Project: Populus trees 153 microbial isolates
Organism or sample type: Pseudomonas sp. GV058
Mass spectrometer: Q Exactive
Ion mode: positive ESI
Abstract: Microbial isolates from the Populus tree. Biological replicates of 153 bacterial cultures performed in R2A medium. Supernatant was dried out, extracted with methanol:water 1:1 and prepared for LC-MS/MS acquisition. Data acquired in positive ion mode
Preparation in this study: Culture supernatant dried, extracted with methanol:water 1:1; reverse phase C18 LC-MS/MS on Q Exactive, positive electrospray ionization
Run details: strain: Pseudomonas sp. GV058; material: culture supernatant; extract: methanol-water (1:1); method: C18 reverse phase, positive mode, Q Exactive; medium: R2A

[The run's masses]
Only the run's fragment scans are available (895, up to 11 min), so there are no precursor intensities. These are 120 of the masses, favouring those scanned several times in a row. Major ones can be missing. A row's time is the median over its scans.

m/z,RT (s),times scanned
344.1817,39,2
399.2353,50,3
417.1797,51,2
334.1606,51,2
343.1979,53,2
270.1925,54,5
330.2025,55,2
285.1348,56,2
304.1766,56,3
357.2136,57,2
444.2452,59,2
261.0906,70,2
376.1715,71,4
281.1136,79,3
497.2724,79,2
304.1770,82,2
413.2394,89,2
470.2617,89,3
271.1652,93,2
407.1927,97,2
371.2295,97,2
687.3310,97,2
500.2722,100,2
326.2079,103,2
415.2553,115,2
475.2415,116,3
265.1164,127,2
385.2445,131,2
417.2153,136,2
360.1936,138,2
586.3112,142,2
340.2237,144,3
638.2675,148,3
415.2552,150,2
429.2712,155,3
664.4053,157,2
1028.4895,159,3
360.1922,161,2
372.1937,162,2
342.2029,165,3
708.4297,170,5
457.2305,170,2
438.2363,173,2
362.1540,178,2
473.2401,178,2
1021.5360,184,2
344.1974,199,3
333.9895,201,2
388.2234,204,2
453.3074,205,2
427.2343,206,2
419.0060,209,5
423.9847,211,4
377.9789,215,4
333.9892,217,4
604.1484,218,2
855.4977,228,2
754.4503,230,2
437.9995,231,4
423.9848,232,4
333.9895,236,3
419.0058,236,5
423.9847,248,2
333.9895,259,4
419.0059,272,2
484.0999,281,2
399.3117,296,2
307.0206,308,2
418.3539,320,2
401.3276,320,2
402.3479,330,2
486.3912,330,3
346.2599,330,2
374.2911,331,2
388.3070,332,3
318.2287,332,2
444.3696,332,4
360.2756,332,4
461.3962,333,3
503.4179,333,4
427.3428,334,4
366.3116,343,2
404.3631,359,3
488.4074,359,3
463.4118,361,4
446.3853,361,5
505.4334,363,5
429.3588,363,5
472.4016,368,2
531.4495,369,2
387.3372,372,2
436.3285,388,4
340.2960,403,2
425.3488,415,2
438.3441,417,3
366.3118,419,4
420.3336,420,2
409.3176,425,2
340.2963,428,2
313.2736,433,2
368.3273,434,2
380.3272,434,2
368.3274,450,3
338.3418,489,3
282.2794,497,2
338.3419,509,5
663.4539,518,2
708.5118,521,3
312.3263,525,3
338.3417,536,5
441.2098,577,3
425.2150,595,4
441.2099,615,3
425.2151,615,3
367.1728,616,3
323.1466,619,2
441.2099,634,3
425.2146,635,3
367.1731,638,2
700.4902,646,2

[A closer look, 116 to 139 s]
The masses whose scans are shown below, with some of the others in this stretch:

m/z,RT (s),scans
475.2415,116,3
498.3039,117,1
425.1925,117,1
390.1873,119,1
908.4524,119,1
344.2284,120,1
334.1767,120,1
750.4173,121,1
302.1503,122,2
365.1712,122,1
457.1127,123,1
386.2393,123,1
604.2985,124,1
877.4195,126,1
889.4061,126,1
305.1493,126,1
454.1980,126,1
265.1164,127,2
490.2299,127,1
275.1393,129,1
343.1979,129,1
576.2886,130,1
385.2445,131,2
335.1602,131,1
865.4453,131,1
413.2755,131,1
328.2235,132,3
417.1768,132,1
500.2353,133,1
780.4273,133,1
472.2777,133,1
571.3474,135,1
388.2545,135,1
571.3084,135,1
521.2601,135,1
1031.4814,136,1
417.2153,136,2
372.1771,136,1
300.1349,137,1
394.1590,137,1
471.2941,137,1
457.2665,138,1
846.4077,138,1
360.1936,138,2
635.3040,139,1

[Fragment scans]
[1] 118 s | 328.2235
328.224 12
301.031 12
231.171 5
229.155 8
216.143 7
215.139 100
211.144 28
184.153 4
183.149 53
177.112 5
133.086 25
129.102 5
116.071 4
Ion C16H30N3O4+, likely [M+H]+ of C16H29N3O4; structure open. (p = 0.94).
Fragment ions: 116.071 C5H10NO2+; 183.149 C10H19N2O+ (C6H11NO3 lost); 211.144 C11H19N2O2+ (C5H11NO2 lost); 215.139 C10H19N2O3+ (C6H11NO lost); 229.155 C11H21N2O3+ (C5H9NO lost); 231.171 C11H23N2O3+ (C5H7NO lost); 328.224 C16H30N3O4+ precursor
Candidates for C16H29N3O4 [M+H]+, with the chance of each: Ile-Pro-Val, CCC(C)C(N)C(=O)N1CCCC1C(=O)NC(C(=O)O)C(C)C (0.28); Leu-Pro-Val, CC(C)CC(N)C(=O)N1CCCC1C(=O)NC(C(=O)O)C(C)C (0.14); Diprotin B, CC(C)CC(NC(=O)C1CCCN1C(=O)C(N)C(C)C)C(=O)O (0.08); CCC(C)C(NC(=O)C1CCCN1C(=O)C(N)C(C)C)C(=O)O (0.06); something else (0.44)

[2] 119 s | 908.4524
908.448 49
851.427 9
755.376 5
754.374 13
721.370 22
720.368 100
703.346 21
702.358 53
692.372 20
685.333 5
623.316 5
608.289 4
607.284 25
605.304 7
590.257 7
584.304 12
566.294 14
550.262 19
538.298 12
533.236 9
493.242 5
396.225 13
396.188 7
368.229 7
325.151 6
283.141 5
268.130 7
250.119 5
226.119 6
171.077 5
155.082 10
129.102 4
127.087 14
Low-mass fragments fit 155.082 C7H11N2O2+, 127.087 C6H11N2O+.

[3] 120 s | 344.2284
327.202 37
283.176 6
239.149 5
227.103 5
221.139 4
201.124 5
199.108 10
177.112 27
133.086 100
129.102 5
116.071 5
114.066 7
Likely heptaethylene glycol, OCCOCCOCCOCCOCCOCCOCCO (C14H30O8, [M+NH4]+). (p = 0.80).
Fragment ions: 133.086 C6H13O3+ from *CCOCCOCCO; 177.112 C8H17O4+ from *CCOCCOCCOCCO; 239.149 C10H23O6+ from *OCCOCCOCCOCCOCCO; 283.176 C12H27O7+ from *OCCOCCOCCOCCOCCOCCO; 327.202 C14H31O8+ (NH3 lost)
Candidates for C14H30O8 [M+NH4]+, with the chance of each: heptaethylene glycol, OCCOCCOCCOCCOCCOCCOCCO (0.80); something else (0.20)

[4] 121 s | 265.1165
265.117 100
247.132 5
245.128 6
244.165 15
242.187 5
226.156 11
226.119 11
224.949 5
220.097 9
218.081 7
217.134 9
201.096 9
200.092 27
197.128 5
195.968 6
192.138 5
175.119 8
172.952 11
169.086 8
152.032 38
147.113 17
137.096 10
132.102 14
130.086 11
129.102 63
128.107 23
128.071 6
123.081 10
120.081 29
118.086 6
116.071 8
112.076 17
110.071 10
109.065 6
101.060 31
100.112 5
Best ion formula, uncertain: C11H18N2NaO4+. (p = 0.64).
Fragment ions: 100.112 C6H14N+ (C5H4NNaO4 lost); 101.060 C5H9O2+ (C6H9N2NaO2 lost); 109.065 C7H9O+ (C4H9N2NaO3 lost); 112.076 C6H10NO+ (C5H8NNaO3 lost); 116.071 C5H10NO2+ (C6H8NNaO2 lost); 118.086 C5H12NO2+ (C6H6NNaO2 lost); 120.081 C8H10N+ (C3H8NNaO4 lost); 123.081 C8H11O+ (C3H7N2NaO3 lost); 128.071 C6H10NO2+ (C5H8NNaO2 lost); 128.107 C7H14NO+ (C4H4NNaO3 lost); 130.086 C6H12NO2+ (C5H6NNaO2 lost); 132.102 C6H14NO2+ (C5H4NNaO2 lost); 137.096 C9H13O+ (C2H5N2NaO3 lost); 147.113 C6H15N2O2+ (C5H3NaO2 lost); 152.032 C5H7NNaO3+ (C6H11NO lost); 169.086 C9H13O3+ (C2H5N2NaO lost); 197.128 C10H17N2O2+ (CHNaO2 lost); 200.092 C9H14NO4+ (C2H4NNa lost); 265.117 C11H18N2NaO4+ precursor

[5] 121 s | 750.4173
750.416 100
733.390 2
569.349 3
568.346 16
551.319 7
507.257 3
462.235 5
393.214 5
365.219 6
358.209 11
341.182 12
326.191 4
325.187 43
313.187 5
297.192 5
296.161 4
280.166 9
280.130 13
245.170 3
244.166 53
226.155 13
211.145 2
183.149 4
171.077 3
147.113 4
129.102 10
Best ion formula, uncertain: C34H56N9O10+. (p = 0.75).
Fragment ions: 147.113 C6H15N2O2+; 171.077 C7H11N2O3+; 183.149 C10H19N2O+; 211.145 C11H19N2O2+; 226.155 C11H20N3O2+; 244.166 C11H22N3O3+; 280.166 C14H22N3O3+; 296.161 C14H22N3O4+; 297.192 C14H25N4O3+; 507.257 C23H35N6O7+; 551.319 C26H43N6O7+ (C8H13N3O3 lost); 733.390 C34H53N8O10+ (NH3 lost); 750.416 C34H56N9O10+ precursor

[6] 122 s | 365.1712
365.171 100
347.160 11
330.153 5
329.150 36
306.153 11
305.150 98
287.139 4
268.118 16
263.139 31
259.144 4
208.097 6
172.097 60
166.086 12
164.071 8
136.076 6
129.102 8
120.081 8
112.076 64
Best ion formula, uncertain: C18H25N2O6+. This scan alone may not settle the call. (p = 0.74).
Fragment ions: 112.076 C6H10NO+; 120.081 C8H10N+; 136.076 C8H10NO+; 164.071 C9H10NO2+; 166.086 C9H12NO2+ (C9H13NO4 lost); 172.097 C8H14NO3+ (C10H11NO3 lost); 208.097 C11H14NO3+ (C7H11NO3 lost); 259.144 C15H19N2O2+ (C3H6O4 lost); 263.139 C14H19N2O3+ (C4H6O3 lost); 268.118 C13H18NO5+ (C5H7NO lost); 287.139 C16H19N2O3+ (C2H6O3 lost); 305.150 C16H21N2O4+ (C2H4O2 lost); 329.150 C18H21N2O4+ (2 H2O lost); 347.160 C18H23N2O5+ (H2O lost); 365.171 C18H25N2O6+ precursor

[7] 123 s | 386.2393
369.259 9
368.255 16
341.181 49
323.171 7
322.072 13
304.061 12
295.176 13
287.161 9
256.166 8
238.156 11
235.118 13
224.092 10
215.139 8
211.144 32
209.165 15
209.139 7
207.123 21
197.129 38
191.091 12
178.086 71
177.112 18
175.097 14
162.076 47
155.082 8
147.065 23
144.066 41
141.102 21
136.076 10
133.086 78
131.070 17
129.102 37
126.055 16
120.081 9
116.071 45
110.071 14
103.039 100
Best ion formula, uncertain: C16H36NO9+. This scan alone may not settle the call. (p = 0.72).
Fragment ions: 103.039 C4H7O3+; 131.070 C6H11O3+; 133.086 C6H13O3+; 147.065 C6H11O4+; 162.076 C6H12NO4+; 175.097 C8H15O4+; 177.112 C8H17O4+; 178.086 C10H12NO2+; 191.091 C8H15O5+; 207.123 C9H19O5+ (C7H17NO4 lost); 209.139 C9H21O5+ (C7H15NO4 lost); 238.156 C14H22O3+•; 295.176 C13H27O7+ (C3H9NO2 lost); 323.171 C14H27O8+; 341.181 C14H29O9+ (C2H7N lost)

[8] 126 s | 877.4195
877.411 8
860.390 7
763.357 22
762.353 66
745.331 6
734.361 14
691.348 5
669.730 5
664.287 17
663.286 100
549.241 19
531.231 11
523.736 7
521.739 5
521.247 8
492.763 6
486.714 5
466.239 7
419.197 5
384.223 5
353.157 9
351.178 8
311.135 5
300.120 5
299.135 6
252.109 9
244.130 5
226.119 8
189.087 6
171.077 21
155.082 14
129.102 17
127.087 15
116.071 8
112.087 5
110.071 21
Best ion formula, uncertain: C37H57N12O13+. (p = 0.53).
Fragment ions: 110.071 C5H8N3+; 112.087 C5H10N3+; 116.071 C5H10NO2+; 127.087 C6H11N2O+; 155.082 C7H11N2O2+; 171.077 C7H11N2O3+; 189.087 C7H13N2O4+; 226.119 C10H16N3O3+; 244.130 C10H18N3O4+; 252.109 C10H14N5O3+; 762.353 C32H48N11O11+ (C5H9NO2 lost); 860.390 C37H54N11O13+ (NH3 lost); 877.411 C37H57N12O13+ precursor

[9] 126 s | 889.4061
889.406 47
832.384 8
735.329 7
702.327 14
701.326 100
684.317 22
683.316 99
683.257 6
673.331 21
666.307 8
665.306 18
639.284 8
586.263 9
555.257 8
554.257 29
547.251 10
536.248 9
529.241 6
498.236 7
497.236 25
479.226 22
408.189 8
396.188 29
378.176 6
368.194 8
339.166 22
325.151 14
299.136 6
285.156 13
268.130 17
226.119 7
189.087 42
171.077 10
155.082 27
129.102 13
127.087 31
Low-mass fragments fit 171.077 C7H11N2O3+, 155.082 C7H11N2O2+, 127.087 C6H11N2O+.

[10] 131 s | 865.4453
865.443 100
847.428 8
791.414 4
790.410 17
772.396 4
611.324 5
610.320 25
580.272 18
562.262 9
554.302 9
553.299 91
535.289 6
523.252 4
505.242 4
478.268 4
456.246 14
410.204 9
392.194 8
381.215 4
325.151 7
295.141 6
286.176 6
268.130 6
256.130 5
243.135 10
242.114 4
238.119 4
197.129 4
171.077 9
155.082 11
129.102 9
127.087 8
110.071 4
Best ion formula, uncertain: C38H61N10O13+. (p = 0.64).
Fragment ions: 110.071 C5H8N3+; 127.087 C6H11N2O+; 155.082 C7H11N2O2+; 171.077 C7H11N2O3+; 197.129 C10H17N2O2+; 238.119 C11H16N3O3+; 242.114 C10H16N3O4+; 286.176 C13H24N3O4+; 478.268 C24H32N9O2+; 790.410 C36H56N9O11+ (C2H5NO2 lost); 865.443 C38H61N10O13+ precursor

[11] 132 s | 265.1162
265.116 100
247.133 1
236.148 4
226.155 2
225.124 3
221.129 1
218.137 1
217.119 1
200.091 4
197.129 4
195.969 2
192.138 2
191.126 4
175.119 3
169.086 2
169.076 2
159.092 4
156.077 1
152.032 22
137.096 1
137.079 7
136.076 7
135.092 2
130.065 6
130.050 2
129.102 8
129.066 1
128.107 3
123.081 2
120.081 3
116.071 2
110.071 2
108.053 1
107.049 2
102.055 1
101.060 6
Ion C11H18N2NaO4+, likely [M+Na]+ of C11H18N2O4; structure open. This scan alone may not settle the call. (p = 0.87).
Fragment ions: 101.060 C5H9O2+ (C6H9N2NaO2 lost); 102.055 C4H8NO2+ (C7H10NNaO2 lost); 107.049 C7H7O+ (C4H11N2NaO3 lost); 116.071 C5H10NO2+ (C6H8NNaO2 lost); 120.081 C8H10N+ (C3H8NNaO4 lost); 123.081 C8H11O+ (C3H7N2NaO3 lost); 128.107 C7H14NO+ (C4H4NNaO3 lost); 129.066 C5H9N2O2+ (C6H9NaO2 lost); 130.050 C5H8NO3+ (C6H10NNaO lost); 130.065 C9H8N+; 135.092 C8H11N2+ (C3H7NaO4 lost); 136.076 C8H10NO+ (C3H8NNaO3 lost); 137.096 C9H13O+ (C2H5N2NaO3 lost); 152.032 C5H7NNaO3+ (C6H11NO lost); 159.092 C10H11N2+; 169.076 C11H9N2+; 169.086 C9H13O3+ (C2H5N2NaO lost); 197.129 C10H17N2O2+ (CHNaO2 lost); 200.091 C9H14NO4+ (C2H4NNa lost); 217.119 C9H17N2O4+ (C2HNa lost); 225.124 C11H17N2O3+ (HNaO lost); 265.116 C11H18N2NaO4+ precursor

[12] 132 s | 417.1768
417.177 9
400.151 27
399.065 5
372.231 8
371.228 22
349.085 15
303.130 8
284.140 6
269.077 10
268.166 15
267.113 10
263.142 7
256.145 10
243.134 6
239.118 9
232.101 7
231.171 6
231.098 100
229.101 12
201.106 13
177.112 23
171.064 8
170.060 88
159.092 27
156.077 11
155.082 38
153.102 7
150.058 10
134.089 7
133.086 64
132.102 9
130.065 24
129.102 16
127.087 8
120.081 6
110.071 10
[M+H]+ of C20H24N4O6; a weak lead is NC(Cc1c[nH]c2ccccc12)C(=O)N1CCCC1C(=O)NC(CC(=O)O)C(=O)O or something close to it. (p = 0.52).
Fragment ions: 110.071 C5H8N3+; 120.081 C8H10N+; 127.087 C6H11N2O+; 130.065 C9H8N+; 132.102 C6H14NO2+; 133.086 C6H13O3+; 153.102 C8H13N2O+; 155.082 C7H11N2O2+; 156.077 C6H10N3O2+; 159.092 C10H11N2+; 170.060 C11H8NO+; 177.112 C8H17O4+; 229.101 C18H13+; 231.098 C9H15N2O5+ (C11H10N2O lost); 239.118 C15H15N2O+ (C5H10N2O5 lost); 243.134 C11H19N2O4+ (C9H6N2O2 lost); 256.145 C15H18N3O+ (C5H7NO5 lost); 267.113 C16H15N2O2+ (C4H10N2O4 lost); 269.077 C11H13N2O6+ (C9H12N2 lost); 284.140 C16H18N3O2+ (C4H7NO4 lost); 303.130 C11H19N4O6+ (C9H6 lost); 400.151 C20H22N3O6+ (NH3 lost); 417.177 C20H25N4O6+ precursor
Candidates for C20H24N4O6 [M+H]+, with the chance of each: NC(Cc1c[nH]c2ccccc12)C(=O)N1CCCC1C(=O)NC(CC(=O)O)C(=O)O (0.37); something else (0.63)

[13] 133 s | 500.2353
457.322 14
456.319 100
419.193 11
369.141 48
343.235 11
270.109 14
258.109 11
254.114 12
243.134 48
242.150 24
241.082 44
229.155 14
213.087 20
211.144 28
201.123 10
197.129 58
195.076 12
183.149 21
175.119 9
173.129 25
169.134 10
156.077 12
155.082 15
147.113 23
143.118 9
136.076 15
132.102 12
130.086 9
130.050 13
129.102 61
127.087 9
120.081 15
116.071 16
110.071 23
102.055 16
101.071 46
Best ion formula, uncertain: C21H34N5O9+. (p = 0.60).
Fragment ions: 101.071 C4H9N2O+; 102.055 C4H8NO2+; 110.071 C5H8N3+; 116.071 C5H10NO2+; 120.081 C8H10N+; 127.087 C6H11N2O+; 130.050 C5H8NO3+; 130.086 C6H12NO2+; 132.102 C6H14NO2+; 136.076 C8H10NO+; 143.118 C7H15N2O+; 147.113 C6H15N2O2+; 155.082 C7H11N2O2+; 156.077 C6H10N3O2+; 169.134 C9H17N2O+; 173.129 C8H17N2O2+; 175.119 C6H15N4O2+; 183.149 C10H19N2O+; 195.076 C9H11N2O3+; 197.129 C10H17N2O2+; 201.123 C9H17N2O3+; 211.144 C11H19N2O2+; 213.087 C9H13N2O4+; 229.155 C11H21N2O3+; 241.082 C10H13N2O5+; 242.150 C11H20N3O3+; 243.134 C11H19N2O4+; 254.114 C11H16N3O4+; 258.109 C10H16N3O5+; 270.109 C11H16N3O5+; 343.235 C16H31N4O4+ (C5H3NO5 lost); 369.141 C15H21N4O7+ (C6H13NO2 lost); 419.193 C20H27N4O6+

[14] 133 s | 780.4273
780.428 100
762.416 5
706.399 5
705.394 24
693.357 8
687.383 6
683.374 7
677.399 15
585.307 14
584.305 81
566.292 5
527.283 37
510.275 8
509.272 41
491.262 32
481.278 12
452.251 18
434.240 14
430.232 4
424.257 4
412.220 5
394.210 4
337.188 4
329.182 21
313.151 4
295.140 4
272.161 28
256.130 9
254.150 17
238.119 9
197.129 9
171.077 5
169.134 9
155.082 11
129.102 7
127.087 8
Best ion formula, uncertain: C35H58N9O11+. (p = 0.59).
Fragment ions: 127.087 C6H11N2O+; 155.082 C7H11N2O2+; 169.134 C9H17N2O+; 171.077 C7H11N2O3+; 197.129 C10H17N2O2+; 238.119 C11H16N3O3+; 254.150 C12H20N3O3+; 256.130 C11H18N3O4+; 272.161 C12H22N3O4+; 295.140 C13H19N4O4+; 394.210 C19H24N9O+; 527.283 C23H39N6O8+; 584.305 C25H42N7O9+ (C10H16N2O2 lost); 677.399 C32H53N8O8+ (C3H5NO3 lost); 683.374 C30H51N8O10+ (C5H7NO lost); 687.383 C33H51N8O8+ (C2H7NO3 lost); 693.357 C31H49N8O10+ (C4H9NO lost); 705.394 C33H53N8O9+ (C2H5NO2 lost); 762.416 C35H56N9O10+ (H2O lost); 780.428 C35H58N9O11+ precursor

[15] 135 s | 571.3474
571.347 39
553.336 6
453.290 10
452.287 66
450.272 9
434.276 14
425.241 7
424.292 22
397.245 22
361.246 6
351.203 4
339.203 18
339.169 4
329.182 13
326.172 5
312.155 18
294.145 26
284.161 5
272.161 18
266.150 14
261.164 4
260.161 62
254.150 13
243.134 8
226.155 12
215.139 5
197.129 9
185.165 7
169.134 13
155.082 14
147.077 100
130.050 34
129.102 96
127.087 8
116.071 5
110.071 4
Ion C26H47N6O8+, likely [M+H]+ of C26H46N6O8; structure open. This scan alone may not settle the call. (p = 0.82).
Fragment ions: 110.071 C5H8N3+; 116.071 C5H10NO2+; 127.087 C6H11N2O+; 130.050 C5H8NO3+; 147.077 C5H11N2O3+; 155.082 C7H11N2O2+; 169.134 C9H17N2O+; 185.165 C10H21N2O+; 197.129 C10H17N2O2+; 215.139 C10H19N2O3+; 226.155 C11H20N3O2+; 243.134 C11H19N2O4+; 254.150 C12H20N3O3+; 260.161 C11H22N3O4+; 266.150 C13H20N3O3+; 272.161 C12H22N3O4+; 284.161 C13H22N3O4+; 294.145 C14H20N3O4+; 312.155 C14H22N3O5+; 326.172 C15H24N3O5+; 329.182 C14H25N4O5+; 339.203 C16H27N4O4+; 351.203 C17H27N4O4+; 361.246 C16H33N4O5+; 397.245 C19H33N4O5+ (C7H14N2O3 lost); 450.272 C22H36N5O5+ (C4H11NO3 lost); 452.287 C22H38N5O5+ (C4H9NO3 lost); 553.336 C26H45N6O7+ (H2O lost); 571.347 C26H47N6O8+ precursor

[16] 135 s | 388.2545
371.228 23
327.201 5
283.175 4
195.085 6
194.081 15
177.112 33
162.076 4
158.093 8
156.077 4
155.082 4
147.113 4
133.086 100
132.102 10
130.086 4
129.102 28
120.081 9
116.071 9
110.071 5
Likely Octaethylene glycol, OCCOCCOCCOCCOCCOCCOCCOCCO (C16H34O9, [M+NH4]+). This scan alone may not settle the call. (p = 0.78).
Fragment ions: 133.086 C6H13O3+ from *CCOCCOCCO; 162.076 C6H12NO4+; 177.112 C8H17O4+ from *CCOCCOCCOCCO; 194.081 C10H12NO3+; 283.175 C12H27O7+ from *OCCOCCOCCOCCOCCOCCO; 327.201 C14H31O8+ from *OCCOCCOCCOCCOCCOCCOCCO; 371.228 C16H35O9+ (NH3 lost)
Candidates for C16H34O9 [M+NH4]+, with the chance of each: Octaethylene glycol, OCCOCCOCCOCCOCCOCCOCCOCCO (0.78); something else (0.22)

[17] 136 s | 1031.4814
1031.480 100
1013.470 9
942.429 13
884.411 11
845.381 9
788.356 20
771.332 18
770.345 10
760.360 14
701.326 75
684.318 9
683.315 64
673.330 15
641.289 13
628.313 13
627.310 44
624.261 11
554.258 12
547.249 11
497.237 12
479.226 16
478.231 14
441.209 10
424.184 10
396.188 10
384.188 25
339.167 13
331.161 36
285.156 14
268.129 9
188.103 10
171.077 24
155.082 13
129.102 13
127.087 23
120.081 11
Mass differences fit H2O to 1013.470. Low-mass fragments fit 171.077 C7H11N2O3+, 155.082 C7H11N2O2+, 127.087 C6H11N2O+, 120.081 C8H10N+.

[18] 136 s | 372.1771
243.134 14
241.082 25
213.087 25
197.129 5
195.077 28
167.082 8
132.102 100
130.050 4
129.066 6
Ion C16H26N3O7+, likely [M+H]+ of C16H25N3O7; structure open. (p = 0.73).
Fragment ions: 129.066 C5H9N2O2+; 130.050 C5H8NO3+; 132.102 C6H14NO2+; 167.082 C8H11N2O2+; 195.077 C9H11N2O3+ (C7H15NO4 lost); 197.129 C10H17N2O2+ (C6H9NO5 lost); 213.087 C9H13N2O4+ (C7H13NO3 lost); 241.082 C10H13N2O5+ (C6H13NO2 lost); 243.134 C11H19N2O4+ (C5H7NO3 lost)
Candidates, with the chance of each: Glu-Glu-Ile, CCC(C)C(NC(=O)C(CCC(=O)O)NC(=O)C(N)CCC(=O)O)C(=O)O as [M+H-H2O]+ (0.05); Glu-Glu-Leu, CC(C)CC(NC(=O)C(CCC(=O)O)NC(=O)C(N)CCC(=O)O)C(=O)O as [M+H-H2O]+ (0.04); CCC(C)C(NC(=O)C(CCC(=O)O)NC(=O)C1CCC(=O)N1)C(=O)O as [M+H]+ (in silico) (0.04); something else (0.87)

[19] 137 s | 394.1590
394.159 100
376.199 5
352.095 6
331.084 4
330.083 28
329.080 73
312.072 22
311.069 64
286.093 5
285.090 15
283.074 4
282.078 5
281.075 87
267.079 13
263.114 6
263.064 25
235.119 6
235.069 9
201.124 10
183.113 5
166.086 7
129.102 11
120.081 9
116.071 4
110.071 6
Elutes with scan 18, and the two masses fit one molecule, C16H25N3O7, as [M+H]+ there and [M+Na]+ here. That would make the ion C16H25N3NaO7+.
Fragment ions: 110.071 C5H8N3+; 116.071 C5H10NO2+; 120.081 C8H10N+; 166.086 C9H12NO2+; 183.113 C9H15N2O2+; 201.124 C9H17N2O3+ (C7H8NNaO4 lost); 235.069 C9H12N2NaO4+ (C7H13NO3 lost); 263.064 C10H12N2NaO5+ (C6H13NO2 lost); 281.075 C10H14N2NaO6+ (C6H11NO lost); 394.159 C16H25N3NaO7+ precursor

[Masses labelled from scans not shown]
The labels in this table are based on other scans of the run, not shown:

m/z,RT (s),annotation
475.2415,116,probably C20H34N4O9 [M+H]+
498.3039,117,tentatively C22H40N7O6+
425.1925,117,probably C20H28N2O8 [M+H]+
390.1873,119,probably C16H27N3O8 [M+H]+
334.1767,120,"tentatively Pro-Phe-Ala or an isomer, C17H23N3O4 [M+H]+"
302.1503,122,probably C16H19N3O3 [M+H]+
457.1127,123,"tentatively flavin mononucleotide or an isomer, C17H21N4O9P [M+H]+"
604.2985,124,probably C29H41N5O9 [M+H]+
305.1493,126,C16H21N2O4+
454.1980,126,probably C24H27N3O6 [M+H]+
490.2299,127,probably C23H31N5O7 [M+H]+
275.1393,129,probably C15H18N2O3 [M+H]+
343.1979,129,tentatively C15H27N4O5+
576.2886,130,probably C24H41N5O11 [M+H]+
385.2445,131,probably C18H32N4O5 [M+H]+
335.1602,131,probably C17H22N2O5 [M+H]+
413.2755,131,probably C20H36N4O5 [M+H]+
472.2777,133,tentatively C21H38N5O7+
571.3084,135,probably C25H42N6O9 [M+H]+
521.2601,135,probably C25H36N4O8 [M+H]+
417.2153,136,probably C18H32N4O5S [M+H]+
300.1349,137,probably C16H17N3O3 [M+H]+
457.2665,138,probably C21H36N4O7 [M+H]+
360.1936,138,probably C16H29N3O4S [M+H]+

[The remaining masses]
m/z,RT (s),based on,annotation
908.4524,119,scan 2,unknown
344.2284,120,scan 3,"likely heptaethylene glycol, C14H30O8 [M+NH4]+, usually a lab contaminant"
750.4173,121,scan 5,tentatively C34H56N9O10+
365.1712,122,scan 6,tentatively C18H25N2O6+
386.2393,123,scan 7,tentatively C16H36NO9+
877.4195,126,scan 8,tentatively C37H57N12O13+
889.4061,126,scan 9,unknown
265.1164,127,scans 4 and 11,probably C11H18N2O4 [M+Na]+
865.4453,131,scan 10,tentatively C38H61N10O13+
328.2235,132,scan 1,probably C16H29N3O4 [M+H]+
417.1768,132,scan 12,"tentatively NC(Cc1c[nH]c2ccccc12)C(=O)N1CCCC1C(=O)NC(CC(=O)O)C(=O)O or an isomer, C20H24N4O6 [M+H]+"
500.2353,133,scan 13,tentatively C21H34N5O9+
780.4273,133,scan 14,tentatively C35H58N9O11+
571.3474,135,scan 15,probably C26H46N6O8 [M+H]+
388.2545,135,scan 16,"likely Octaethylene glycol, C16H34O9 [M+NH4]+, usually a lab contaminant"
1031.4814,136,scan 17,unknown
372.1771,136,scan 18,probably C16H25N3O7 [M+H]+
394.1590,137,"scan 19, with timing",probably [M+Na]+ of the molecule that gives 372.1771 (C16H25N3O7)
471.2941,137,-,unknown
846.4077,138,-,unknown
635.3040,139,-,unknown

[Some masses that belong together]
- At 136 s, 2 masses probably come from one molecule, C16H25N3O7: 372.1771 [M+H]+ and 394.1590 [M+Na]+.